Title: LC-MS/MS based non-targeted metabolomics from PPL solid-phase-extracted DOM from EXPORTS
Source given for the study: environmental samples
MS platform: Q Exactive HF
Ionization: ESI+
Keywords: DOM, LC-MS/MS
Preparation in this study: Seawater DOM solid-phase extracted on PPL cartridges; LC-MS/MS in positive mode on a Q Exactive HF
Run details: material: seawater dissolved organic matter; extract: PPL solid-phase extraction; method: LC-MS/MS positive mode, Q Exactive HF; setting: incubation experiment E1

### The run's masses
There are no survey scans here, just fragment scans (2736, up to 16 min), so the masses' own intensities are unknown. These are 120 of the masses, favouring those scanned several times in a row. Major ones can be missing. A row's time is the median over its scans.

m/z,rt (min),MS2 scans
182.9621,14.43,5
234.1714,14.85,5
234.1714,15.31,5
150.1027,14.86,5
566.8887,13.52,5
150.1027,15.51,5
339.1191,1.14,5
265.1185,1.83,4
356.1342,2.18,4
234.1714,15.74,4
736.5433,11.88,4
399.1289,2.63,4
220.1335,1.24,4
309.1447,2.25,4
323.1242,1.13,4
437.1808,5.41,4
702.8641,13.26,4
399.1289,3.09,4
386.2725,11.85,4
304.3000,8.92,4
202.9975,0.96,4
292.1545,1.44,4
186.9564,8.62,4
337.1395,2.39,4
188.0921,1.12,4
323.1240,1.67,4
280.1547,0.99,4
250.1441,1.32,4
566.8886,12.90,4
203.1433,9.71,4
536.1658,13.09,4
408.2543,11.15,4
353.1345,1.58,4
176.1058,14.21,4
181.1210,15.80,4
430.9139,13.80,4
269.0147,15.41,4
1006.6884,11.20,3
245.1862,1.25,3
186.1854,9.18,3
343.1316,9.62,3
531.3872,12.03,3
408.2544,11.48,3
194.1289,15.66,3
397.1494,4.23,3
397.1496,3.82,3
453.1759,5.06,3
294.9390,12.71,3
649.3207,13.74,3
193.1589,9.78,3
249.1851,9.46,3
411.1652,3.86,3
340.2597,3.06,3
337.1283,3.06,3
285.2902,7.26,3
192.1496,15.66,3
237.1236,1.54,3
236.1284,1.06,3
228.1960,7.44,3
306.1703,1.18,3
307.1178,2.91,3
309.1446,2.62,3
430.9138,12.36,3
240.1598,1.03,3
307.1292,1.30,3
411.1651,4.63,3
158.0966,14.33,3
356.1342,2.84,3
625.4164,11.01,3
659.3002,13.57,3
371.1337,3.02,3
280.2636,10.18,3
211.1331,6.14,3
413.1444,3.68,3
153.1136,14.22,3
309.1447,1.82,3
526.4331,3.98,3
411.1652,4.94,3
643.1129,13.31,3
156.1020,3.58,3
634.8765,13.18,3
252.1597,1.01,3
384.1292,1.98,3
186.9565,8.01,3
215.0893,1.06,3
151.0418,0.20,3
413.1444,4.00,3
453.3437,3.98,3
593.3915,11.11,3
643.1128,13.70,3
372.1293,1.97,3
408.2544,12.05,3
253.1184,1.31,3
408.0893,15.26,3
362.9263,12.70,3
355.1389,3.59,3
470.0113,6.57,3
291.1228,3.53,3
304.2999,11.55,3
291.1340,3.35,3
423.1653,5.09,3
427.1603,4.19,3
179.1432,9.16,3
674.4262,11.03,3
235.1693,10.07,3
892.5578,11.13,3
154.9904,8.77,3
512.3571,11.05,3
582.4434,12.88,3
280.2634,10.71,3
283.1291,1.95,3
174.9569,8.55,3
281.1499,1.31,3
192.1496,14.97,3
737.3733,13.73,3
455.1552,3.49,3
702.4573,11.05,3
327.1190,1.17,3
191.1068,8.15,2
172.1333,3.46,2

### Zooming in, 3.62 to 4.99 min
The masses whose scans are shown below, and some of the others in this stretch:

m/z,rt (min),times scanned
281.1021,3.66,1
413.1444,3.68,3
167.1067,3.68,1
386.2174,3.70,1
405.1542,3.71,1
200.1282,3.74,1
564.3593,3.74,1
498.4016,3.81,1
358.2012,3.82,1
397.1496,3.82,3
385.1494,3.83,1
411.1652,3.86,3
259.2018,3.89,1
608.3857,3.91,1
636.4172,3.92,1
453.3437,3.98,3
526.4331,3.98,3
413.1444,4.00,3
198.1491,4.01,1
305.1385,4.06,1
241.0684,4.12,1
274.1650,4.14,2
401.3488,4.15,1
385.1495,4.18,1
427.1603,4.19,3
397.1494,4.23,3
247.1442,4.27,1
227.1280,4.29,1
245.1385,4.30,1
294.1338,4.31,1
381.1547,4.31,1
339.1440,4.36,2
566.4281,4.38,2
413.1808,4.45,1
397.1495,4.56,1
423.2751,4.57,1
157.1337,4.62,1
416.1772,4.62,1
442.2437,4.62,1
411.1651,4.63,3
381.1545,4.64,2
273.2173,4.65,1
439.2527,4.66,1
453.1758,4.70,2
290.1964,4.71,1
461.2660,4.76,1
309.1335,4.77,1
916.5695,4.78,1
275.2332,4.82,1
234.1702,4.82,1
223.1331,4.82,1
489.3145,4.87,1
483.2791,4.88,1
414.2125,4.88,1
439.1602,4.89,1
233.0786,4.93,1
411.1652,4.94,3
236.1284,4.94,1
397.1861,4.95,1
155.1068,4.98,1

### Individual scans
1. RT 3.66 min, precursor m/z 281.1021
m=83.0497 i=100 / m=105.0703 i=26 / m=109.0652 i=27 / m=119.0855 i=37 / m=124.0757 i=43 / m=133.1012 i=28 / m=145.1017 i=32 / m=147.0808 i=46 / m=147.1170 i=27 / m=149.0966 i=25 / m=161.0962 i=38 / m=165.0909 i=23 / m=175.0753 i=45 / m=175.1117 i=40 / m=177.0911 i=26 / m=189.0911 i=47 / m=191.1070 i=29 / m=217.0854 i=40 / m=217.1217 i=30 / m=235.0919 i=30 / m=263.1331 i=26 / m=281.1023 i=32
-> Ion C14H17O6+, likely [M+H]+ of C14H16O6; structure open. Confidence 0.84.
Ranked candidates for C14H16O6 [M+H]+:
- 12% CC12COC(=O)C1(O)C1CC3(CC(=O)O1)C2=CCC3O
- 5% CC12OC3(C)C4C(=O)OC1C1(C)OC4(C)C3C(=O)OC21
- 5% CC12OC3(C)C4OC(=O)C1C1(C)OC4(C)C3C(=O)OC21
- 78% other
Peaks:
- 281.1023 C14H17O6+ precursor
- 191.1070 C12H15O2+ loss of C2H2O4
- 189.0911 C12H13O2+ loss of C2H4O4
- 177.0911 C11H13O2+
- 175.1117 C12H15O+
- 175.0753 C11H11O2+
- 165.0909 C10H13O2+
- 161.0962 C11H13O+
- 149.0966 C10H13O+
- 147.1170 C11H15+
- 147.0808 C10H11O+
- 145.1017 C11H13+
- 133.1012 C10H13+
- 119.0855 C9H11+
- 109.0652 C7H9O+
- 105.0703 C8H9+
- 83.0497 C5H7O+

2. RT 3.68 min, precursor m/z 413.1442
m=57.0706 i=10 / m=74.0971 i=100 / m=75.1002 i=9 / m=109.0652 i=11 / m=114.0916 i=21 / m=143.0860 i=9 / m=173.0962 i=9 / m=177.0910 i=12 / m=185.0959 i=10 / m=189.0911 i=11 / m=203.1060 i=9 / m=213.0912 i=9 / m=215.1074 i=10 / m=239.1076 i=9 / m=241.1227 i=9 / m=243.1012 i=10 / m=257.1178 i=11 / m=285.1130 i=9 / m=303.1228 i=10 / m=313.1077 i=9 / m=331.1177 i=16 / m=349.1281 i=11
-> Best ion formula, uncertain: C19H25O10+. Much of the strong signal is not assigned to this ion.

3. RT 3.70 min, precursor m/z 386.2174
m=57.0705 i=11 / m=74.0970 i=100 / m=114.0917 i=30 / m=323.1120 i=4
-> Best ion formula, uncertain: C19H32NO7+. A better scan would help confirm this. Confidence 0.69.
Peaks:
- 57.0705 C4H9+

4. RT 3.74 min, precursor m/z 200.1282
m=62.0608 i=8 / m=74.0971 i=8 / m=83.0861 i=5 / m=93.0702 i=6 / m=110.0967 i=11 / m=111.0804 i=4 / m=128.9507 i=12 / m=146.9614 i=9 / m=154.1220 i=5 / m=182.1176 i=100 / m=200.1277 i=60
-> Composition C10H18NO3+; not identified further. Possibly formed in the source. Confidence 0.96.
Peaks:
- 200.1277 C10H18NO3+ precursor
- 182.1176 C10H16NO2+ loss of H2O
- 111.0804 C7H11O+ loss of C3H7NO2
- 110.0967 C7H12N+ loss of C3H6O3
- 93.0702 C7H9+
- 83.0861 C6H11+
- 74.0971 C4H12N+
- 62.0608 C2H8NO+

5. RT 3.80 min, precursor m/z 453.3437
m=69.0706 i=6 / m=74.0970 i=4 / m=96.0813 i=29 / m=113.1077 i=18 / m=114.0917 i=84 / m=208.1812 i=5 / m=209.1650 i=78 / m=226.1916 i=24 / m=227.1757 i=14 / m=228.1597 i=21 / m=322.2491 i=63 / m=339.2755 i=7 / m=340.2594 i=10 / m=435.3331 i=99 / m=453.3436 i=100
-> Composition C24H45N4O4+; not identified further. Confidence 0.99. Class: Lactams.
Peaks:
- 453.3436 C24H45N4O4+ precursor
- 435.3331 C24H43N4O3+ loss of H2O
- 340.2594 C18H34N3O3+
- 339.2755 C18H35N4O2+
- 322.2491 C18H32N3O2+
- 228.1597 C12H22NO3+
- 227.1757 C12H23N2O2+
- 226.1916 C12H24N3O+
- 209.1650 C12H21N2O+
- 208.1812 C12H22N3+
- 114.0917 C6H12NO+
- 113.1077 C6H13N2+
- 96.0813 C6H10N+
- 74.0970 C4H12N+
- 69.0706 C5H9+

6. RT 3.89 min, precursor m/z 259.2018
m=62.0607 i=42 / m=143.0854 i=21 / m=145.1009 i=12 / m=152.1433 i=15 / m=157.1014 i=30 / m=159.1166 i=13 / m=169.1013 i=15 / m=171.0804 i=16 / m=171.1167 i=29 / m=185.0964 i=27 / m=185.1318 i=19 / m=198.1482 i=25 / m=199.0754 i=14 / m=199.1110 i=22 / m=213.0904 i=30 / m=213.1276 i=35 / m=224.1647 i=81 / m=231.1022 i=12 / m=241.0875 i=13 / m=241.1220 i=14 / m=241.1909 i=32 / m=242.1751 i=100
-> Mass differences fit NH3 to 242.1751, H2O to 241.1909, H2O + NH3 to 224.1647. Tentative formulas, best first: C13H27N2O3+, score 0.79. The first would be C13H26N2O3 as [M+H]+. Under C13H27N2O3+: fragment formulas: 242.1751 C13H24NO3+, 241.1909 C13H25N2O2+, 224.1647 C13H22NO2+, 159.1166 C12H15+, 152.1433 C10H18N+, 145.1009 C11H13+, 62.0607 C2H8NO+. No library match.

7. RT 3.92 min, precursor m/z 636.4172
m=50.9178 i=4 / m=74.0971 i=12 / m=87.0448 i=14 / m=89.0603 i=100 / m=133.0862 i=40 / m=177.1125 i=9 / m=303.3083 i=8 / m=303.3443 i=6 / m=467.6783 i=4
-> Ion C28H62NO14+, likely [M+NH4]+ of C28H58O14; structure open. Confidence 0.91.
Ranked candidates for C28H58O14 [M+NH4]+:
- 19% CCOCCOCCOCCOCCOCCOCCOCCOCCOCCOCCOCCOCCOCCO
- 13% OCCOCCOCCOCCOCCOCCOCCCCOCCOCCOCCOCCOCCOCCO (in silico)
- 68% other
Peaks:
- 177.1125 C8H17O4+
- 133.0862 C6H13O3+
- 89.0603 C4H9O2+
- 87.0448 C4H7O2+

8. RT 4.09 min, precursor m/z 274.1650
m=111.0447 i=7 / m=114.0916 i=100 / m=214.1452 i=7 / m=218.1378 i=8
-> Ion C13H24NO5+, likely [M+H]+ of C13H23NO5; structure open. Confidence 0.96.
Ranked candidates for C13H23NO5 [M+H]+:
- 12% O=C(O)CCCCCNC(=O)CCCCCC(=O)O (in silico)
- 8% 6-[(6-methoxy-6-oxohexyl)amino]-6-oxohexanoic acid, COC(=O)CCCCCNC(=O)CCCCC(=O)O
- 3% NCCCCCC(=O)OC(=O)CCCCCC(=O)O (in silico)
- 77% other
Peaks:
- 214.1452 C11H20NO3+ loss of C2H4O2
- 114.0916 C6H12NO+
- 111.0447 C6H7O2+

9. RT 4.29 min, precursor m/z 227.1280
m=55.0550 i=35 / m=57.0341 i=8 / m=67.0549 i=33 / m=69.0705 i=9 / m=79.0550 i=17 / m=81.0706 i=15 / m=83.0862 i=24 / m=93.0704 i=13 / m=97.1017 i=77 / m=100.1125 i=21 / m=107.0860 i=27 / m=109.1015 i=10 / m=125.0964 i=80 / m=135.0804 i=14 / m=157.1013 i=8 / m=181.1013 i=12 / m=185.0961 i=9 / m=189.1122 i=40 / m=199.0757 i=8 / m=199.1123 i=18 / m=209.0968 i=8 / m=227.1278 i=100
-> Composition C12H19O4+; not identified further. Confidence 0.99.
Peaks:
- 227.1278 C12H19O4+ precursor
- 189.1122 C9H17O4+ loss of C3H2
- 135.0804 C9H11O+ loss of C3H8O3
- 125.0964 C8H13O+
- 109.1015 C8H13+
- 107.0860 C8H11+
- 97.1017 C7H13+
- 93.0704 C7H9+
- 83.0862 C6H11+
- 81.0706 C6H9+
- 79.0550 C6H7+
- 69.0705 C5H9+
- 67.0549 C5H7+
- 57.0341 C3H5O+
- 55.0550 C4H7+

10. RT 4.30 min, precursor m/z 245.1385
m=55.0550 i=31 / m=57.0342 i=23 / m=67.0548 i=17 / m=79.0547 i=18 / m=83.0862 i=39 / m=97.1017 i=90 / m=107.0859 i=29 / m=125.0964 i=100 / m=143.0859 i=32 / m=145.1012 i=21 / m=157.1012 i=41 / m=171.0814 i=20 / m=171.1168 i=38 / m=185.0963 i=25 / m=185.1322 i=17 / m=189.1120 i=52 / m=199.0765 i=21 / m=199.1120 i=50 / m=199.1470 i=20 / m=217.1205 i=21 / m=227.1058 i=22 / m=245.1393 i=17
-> Composition C12H21O5+; not identified further. Confidence 0.94.
Peaks:
- 245.1393 C12H21O5+ precursor
- 189.1120 C9H17O4+ loss of C3H4O
- 145.1012 C11H13+
- 143.0859 C11H11+
- 125.0964 C8H13O+
- 107.0859 C8H11+
- 97.1017 C7H13+
- 83.0862 C6H11+
- 79.0547 C6H7+
- 67.0548 C5H7+
- 57.0342 C3H5O+
- 55.0550 C4H7+

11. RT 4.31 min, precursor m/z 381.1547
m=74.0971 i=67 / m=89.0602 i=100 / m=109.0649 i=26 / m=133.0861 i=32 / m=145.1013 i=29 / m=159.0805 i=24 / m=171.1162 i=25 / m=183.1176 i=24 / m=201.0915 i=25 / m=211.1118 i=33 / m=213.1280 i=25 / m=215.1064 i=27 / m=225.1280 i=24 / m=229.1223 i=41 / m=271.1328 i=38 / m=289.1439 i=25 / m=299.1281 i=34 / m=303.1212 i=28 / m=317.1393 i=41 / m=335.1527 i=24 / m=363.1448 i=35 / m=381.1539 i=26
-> Ion C19H25O8+, likely [M+H]+ of C19H24O8; structure open. Confidence 0.97.
Peaks:
- 381.1539 C19H25O8+ precursor
- 363.1448 C19H23O7+ loss of H2O
- 317.1393 C18H21O5+ loss of CH2O2 + H2O
- 299.1281 C18H19O4+
- 289.1439 C17H21O4+ loss of C2H4O4
- 271.1328 C17H19O3+
- 229.1223 C15H17O2+
- 225.1280 C16H17O+
- 215.1064 C14H15O2+
- 213.1280 C15H17O+
- 211.1118 C15H15O+
- 201.0915 C13H13O2+
- 183.1176 C14H15+
- 159.0805 C11H11O+
- 145.1013 C11H13+
- 133.0861 C6H13O3+
- 109.0649 C7H9O+
- 89.0602 C4H9O2+

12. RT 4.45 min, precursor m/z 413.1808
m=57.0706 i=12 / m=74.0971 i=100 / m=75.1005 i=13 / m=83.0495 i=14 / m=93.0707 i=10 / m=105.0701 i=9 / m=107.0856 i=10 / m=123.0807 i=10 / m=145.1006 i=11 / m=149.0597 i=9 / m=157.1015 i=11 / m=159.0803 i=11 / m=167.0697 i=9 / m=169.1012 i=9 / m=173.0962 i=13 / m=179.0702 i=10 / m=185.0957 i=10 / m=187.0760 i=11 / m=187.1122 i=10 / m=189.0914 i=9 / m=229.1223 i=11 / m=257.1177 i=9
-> Best ion formula, uncertain: C20H29O9+. Another ion of the same compound would help confirm this. Confidence 0.67.
Peaks:
- 229.1223 C15H17O2+
- 189.0914 C12H13O2+
- 187.1122 C13H15O+
- 187.0760 C12H11O2+
- 185.0957 C13H13O+
- 179.0702 C10H11O3+
- 173.0962 C12H13O+
- 169.1012 C13H13+
- 159.0803 C11H11O+
- 157.1015 C12H13+
- 149.0597 C9H9O2+
- 145.1006 C11H13+
- 123.0807 C8H11O+
- 107.0856 C8H11+
- 105.0701 C8H9+
- 93.0707 C7H9+
- 83.0495 C5H7O+
- 57.0706 C4H9+

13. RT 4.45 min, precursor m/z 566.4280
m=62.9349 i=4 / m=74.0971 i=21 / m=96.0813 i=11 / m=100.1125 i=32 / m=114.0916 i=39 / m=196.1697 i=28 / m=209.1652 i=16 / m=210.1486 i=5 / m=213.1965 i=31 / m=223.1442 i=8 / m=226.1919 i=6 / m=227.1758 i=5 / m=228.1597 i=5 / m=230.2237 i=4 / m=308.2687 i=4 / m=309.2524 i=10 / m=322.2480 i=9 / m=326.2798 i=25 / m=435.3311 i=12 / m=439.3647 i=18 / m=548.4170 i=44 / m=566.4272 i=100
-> Ion C30H56N5O5+, likely [M+H]+ of C30H55N5O5; structure open. Confidence 0.95.
Peaks:
- 566.4272 C30H56N5O5+ precursor
- 548.4170 C30H54N5O4+ loss of H2O
- 439.3647 C24H47N4O3+
- 309.2524 C16H31N5O+•
- 230.2237 C12H28N3O+
- 228.1597 C12H22NO3+
- 227.1758 C12H23N2O2+
- 226.1919 C12H24N3O+
- 223.1442 C12H19N2O2+
- 213.1965 C12H25N2O+
- 209.1652 C12H21N2O+
- 196.1697 C12H22NO+
- 114.0916 C6H12NO+
- 100.1125 C6H14N+
- 96.0813 C6H10N+
- 74.0971 C4H12N+

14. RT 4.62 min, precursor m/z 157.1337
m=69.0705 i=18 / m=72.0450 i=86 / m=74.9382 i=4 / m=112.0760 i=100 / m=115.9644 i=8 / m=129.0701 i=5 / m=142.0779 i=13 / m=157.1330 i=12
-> Ion C8H17N2O+, likely [M+H]+ of C8H16N2O; structure open. Confidence 0.96.
Ranked candidates for C8H16N2O [M+H]+:
- 43% N,N-dimethylpiperidine-1-carboxamide, CN(C)C(=O)N1CCCCC1
- 57% other
Peaks:
- 157.1330 C8H17N2O+ precursor
- 112.0760 C6H10NO+ loss of C2H7N
- 72.0450 C3H6NO+ loss of C5H11N
- 69.0705 C5H9+ loss of C3H8N2O

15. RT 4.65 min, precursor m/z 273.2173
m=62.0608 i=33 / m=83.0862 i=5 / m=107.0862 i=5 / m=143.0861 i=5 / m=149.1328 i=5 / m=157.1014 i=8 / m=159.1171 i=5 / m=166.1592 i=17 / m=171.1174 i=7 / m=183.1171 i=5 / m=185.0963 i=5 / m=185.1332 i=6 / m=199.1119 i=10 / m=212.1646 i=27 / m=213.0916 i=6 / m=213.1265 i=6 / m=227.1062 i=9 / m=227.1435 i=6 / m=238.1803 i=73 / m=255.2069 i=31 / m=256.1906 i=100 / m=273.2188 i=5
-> Ion C14H29N2O3+, likely [M+H]+ of C14H28N2O3; structure open. Confidence 0.95.
Ranked candidates for C14H28N2O3 [M+H]+:
- 29% N'-(2-hydroxyethyl)dodecanediamide, NC(=O)CCCCCCCCCCC(=O)NCCO
- 71% other
Peaks:
- 273.2188 C14H29N2O3+ precursor
- 256.1906 C14H26NO3+ loss of NH3
- 255.2069 C14H27N2O2+ loss of H2O
- 238.1803 C14H24NO2+ loss of H2O + NH3
- 212.1646 C12H22NO2+ loss of C2H7NO
- 166.1592 C11H20N+
- 159.1171 C12H15+
- 149.1328 C11H17+
- 143.0861 C11H11+
- 107.0862 C8H11+
- 83.0862 C6H11+
- 62.0608 C2H8NO+

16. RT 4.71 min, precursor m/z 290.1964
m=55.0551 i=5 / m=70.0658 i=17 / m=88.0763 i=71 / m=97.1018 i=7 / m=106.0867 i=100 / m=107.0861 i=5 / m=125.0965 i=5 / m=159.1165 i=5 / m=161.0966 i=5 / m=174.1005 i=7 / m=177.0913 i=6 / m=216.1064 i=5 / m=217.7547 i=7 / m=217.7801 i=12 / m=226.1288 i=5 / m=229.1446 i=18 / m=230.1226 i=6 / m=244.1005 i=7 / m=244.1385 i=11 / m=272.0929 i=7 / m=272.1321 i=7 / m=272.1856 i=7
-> Ion C14H28NO5+, likely [M+H]+ of C14H27NO5; structure open. Confidence 0.94.
Ranked candidates for C14H27NO5 [M+H]+:
- 11% O=C(O)CCCCCCCCC(=O)OCCNCCO (in silico)
- 89% other
Peaks:
- 272.1856 C14H26NO4+ loss of H2O
- 229.1446 C12H21O4+ loss of C2H7NO
- 177.0913 C11H13O2+
- 161.0966 C11H13O+
- 159.1165 C12H15+
- 125.0965 C8H13O+
- 107.0861 C8H11+
- 106.0867 C4H12NO2+
- 97.1018 C7H13+
- 88.0763 C4H10NO+
- 70.0658 C4H8N+
- 55.0551 C4H7+

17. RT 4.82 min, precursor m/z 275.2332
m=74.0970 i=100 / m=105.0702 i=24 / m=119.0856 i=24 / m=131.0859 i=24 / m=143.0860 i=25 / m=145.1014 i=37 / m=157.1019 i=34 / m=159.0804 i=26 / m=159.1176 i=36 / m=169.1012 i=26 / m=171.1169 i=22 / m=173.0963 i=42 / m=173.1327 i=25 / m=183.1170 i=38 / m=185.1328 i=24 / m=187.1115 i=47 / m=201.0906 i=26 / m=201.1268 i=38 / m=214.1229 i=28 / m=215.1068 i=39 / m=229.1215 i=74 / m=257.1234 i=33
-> By mass alone: 74.0970 C4H12N+. No formula scored well. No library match.

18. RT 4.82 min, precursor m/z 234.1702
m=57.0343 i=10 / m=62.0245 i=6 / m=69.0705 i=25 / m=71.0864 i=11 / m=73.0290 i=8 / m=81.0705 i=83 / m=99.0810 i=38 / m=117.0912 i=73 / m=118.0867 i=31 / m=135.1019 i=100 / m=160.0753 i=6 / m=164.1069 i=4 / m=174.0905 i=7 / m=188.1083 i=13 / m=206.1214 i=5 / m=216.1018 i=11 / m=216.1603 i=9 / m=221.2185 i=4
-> Composition C11H24NO4+; not identified further. Confidence 1.00.
Peaks:
- 216.1603 C11H22NO3+ loss of H2O
- 164.1069 C10H14NO+
- 135.1019 C6H15O3+ loss of C5H9NO
- 118.0867 C5H12NO2+
- 117.0912 C6H13O2+
- 99.0810 C6H11O+
- 81.0705 C6H9+
- 73.0290 C3H5O2+
- 71.0864 C5H11+
- 69.0705 C5H9+
- 62.0245 CH4NO2+
- 57.0343 C3H5O+

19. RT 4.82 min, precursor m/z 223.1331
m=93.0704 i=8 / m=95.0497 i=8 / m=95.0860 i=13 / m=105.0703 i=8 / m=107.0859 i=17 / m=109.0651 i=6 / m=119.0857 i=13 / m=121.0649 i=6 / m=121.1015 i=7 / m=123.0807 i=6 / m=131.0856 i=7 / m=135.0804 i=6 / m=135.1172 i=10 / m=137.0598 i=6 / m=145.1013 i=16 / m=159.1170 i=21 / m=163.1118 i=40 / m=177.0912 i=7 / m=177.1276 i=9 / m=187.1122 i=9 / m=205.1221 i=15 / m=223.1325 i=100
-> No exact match. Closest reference: Walleminone, C=C1CC(O)C(O)C(C)C(=O)CC2C1CC2(C)C ([M+H]+ 253.1798), shifted by -30.0470 (-C2H6). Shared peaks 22, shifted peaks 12. Formula C13H18O3, [M+H]+. The link is tentative.
Peaks:
- 223.1325 C13H19O3+ precursor
- 205.1221 C13H17O2+ loss of H2O
- 187.1122 C13H15O+ loss of 2 H2O
- 163.1118 C11H15O+ loss of C2H4O2
- 159.1170 C12H15+ loss of CH2O2 + H2O
- 145.1013 C11H13+ loss of C2H6O3
- 137.0598 C8H9O2+ loss of C5H10O
- 135.1172 C10H15+ loss of C3H4O3
- 131.0856 C10H11+ loss of C3H8O3
- 123.0807 C8H11O+
- 121.1015 C9H13+
- 121.0649 C8H9O+
- 119.0857 C9H11+
- 109.0651 C7H9O+
- 107.0859 C8H11+
- 105.0703 C8H9+
- 95.0860 C7H11+
- 95.0497 C6H7O+
- 93.0704 C7H9+

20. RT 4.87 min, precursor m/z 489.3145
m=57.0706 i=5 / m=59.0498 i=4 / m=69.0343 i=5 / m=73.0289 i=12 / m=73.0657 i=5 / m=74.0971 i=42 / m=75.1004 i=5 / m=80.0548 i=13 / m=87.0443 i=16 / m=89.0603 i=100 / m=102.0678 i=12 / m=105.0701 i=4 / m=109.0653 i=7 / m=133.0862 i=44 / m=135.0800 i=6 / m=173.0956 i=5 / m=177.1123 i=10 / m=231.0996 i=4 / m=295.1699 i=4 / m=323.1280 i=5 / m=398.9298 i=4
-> Ion C22H46N2NaO8+, likely [2M+Na]+ of C11H23NO4; structure open. Another ion of the same compound would help confirm this. Confidence 0.91.
Peaks:
- 177.1123 C8H17O4+
- 135.0800 C9H11O+
- 133.0862 C6H13O3+
- 109.0653 C7H9O+
- 105.0701 C8H9+
- 89.0603 C4H9O2+
- 87.0443 C4H7O2+
- 74.0971 C4H12N+
- 73.0657 C4H9O+
- 73.0289 C3H5O2+
- 69.0343 C4H5O+
- 59.0498 C3H7O+
- 57.0706 C4H9+

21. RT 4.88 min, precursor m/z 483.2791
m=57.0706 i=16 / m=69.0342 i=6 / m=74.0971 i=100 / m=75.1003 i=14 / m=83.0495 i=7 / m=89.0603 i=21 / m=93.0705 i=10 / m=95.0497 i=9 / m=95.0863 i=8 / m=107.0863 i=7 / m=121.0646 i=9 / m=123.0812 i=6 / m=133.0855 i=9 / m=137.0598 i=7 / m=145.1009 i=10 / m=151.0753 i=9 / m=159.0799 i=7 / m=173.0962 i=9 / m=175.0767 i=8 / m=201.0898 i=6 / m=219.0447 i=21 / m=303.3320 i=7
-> By mass alone: 123.0812 C8H11O+, 107.0863 C8H11+, 95.0863 C7H11+, 95.0497 C6H7O+, 93.0705 C7H9+, 89.0603 C4H9O2+, 83.0495 C5H7O+, 74.0971 C4H12N+, 69.0342 C4H5O+, 57.0706 C4H9+. Often a marker: 89.0603 (polyethylene glycol unit); isomers are possible. No formula scored well. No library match.

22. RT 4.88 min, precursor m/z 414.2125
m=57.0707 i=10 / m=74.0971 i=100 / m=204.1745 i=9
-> Best ion formula, uncertain: C20H32NO8+. A better scan would help confirm this. Confidence 0.79.
Peaks:
- 204.1745 C14H22N+
- 57.0707 C4H9+

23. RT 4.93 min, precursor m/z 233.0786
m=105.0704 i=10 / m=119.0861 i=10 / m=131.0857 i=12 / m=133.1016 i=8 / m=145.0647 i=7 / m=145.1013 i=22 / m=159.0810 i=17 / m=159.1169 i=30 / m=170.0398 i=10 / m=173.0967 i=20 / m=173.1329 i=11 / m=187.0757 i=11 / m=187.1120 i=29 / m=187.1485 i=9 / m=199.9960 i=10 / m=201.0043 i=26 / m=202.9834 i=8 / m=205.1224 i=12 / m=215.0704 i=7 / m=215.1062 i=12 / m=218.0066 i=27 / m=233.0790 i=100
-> Best ion formula, uncertain: C11H14NaO4+.

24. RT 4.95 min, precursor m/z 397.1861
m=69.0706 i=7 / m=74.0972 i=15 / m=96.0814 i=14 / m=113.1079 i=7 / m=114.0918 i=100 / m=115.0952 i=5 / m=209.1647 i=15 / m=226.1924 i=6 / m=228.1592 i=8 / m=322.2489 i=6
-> Best ion formula, uncertain: C20H29O8+. Another ion of the same compound would help confirm this. Much of the strong signal is not assigned to this ion.

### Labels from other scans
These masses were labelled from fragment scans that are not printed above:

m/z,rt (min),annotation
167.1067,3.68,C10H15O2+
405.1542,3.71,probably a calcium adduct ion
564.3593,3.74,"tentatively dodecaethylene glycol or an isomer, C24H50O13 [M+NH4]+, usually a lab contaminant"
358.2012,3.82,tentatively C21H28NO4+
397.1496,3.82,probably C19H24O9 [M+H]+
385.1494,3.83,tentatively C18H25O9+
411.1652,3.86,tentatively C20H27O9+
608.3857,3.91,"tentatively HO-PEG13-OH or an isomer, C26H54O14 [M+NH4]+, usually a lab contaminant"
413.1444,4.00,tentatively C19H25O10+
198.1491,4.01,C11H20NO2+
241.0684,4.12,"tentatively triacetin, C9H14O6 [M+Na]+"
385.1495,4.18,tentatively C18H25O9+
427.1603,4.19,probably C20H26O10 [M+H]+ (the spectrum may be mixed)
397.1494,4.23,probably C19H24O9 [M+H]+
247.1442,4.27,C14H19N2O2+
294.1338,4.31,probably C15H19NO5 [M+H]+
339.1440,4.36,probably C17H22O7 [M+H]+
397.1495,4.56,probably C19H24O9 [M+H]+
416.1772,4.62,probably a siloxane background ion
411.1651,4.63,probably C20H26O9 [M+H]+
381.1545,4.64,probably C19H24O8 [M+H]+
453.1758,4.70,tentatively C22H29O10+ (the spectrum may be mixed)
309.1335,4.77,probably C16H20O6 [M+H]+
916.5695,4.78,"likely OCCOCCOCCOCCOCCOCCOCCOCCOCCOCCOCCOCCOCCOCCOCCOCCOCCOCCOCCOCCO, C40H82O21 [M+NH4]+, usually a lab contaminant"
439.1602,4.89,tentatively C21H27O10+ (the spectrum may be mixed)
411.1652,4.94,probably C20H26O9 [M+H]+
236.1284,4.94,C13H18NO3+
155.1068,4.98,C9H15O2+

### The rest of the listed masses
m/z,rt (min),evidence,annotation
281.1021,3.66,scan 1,probably C14H16O6 [M+H]+
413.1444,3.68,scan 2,tentatively C19H25O10+ (the spectrum may be mixed)
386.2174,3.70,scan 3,tentatively C19H32NO7+
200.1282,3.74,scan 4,C10H18NO3+
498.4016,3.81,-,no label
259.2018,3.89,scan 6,no label
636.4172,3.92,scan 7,"probably C28H58O14 [M+NH4]+, in a PEG-type series, so probably a contaminant"
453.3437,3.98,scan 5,C24H45N4O4+
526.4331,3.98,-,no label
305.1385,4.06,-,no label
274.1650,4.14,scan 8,probably C13H23NO5 [M+H]+
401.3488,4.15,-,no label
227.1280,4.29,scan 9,C12H19O4+
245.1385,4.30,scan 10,C12H21O5+
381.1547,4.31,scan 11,probably C19H24O8 [M+H]+
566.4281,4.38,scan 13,probably C30H55N5O5 [M+H]+
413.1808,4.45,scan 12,tentatively C20H29O9+
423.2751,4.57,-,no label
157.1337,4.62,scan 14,probably C8H16N2O [M+H]+
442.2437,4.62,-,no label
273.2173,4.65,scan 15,probably C14H28N2O3 [M+H]+
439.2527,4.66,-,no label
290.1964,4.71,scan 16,probably C14H27NO5 [M+H]+
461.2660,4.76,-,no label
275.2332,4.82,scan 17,no label
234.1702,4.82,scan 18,C11H24NO4+
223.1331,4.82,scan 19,probably C13H18O3 [M+H]+
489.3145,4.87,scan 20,probably C11H23NO4 [2M+Na]+
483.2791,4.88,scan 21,no label
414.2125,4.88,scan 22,tentatively C20H32NO8+
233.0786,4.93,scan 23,tentatively C11H14NaO4+
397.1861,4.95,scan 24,tentatively C20H29O8+ (the spectrum may be mixed)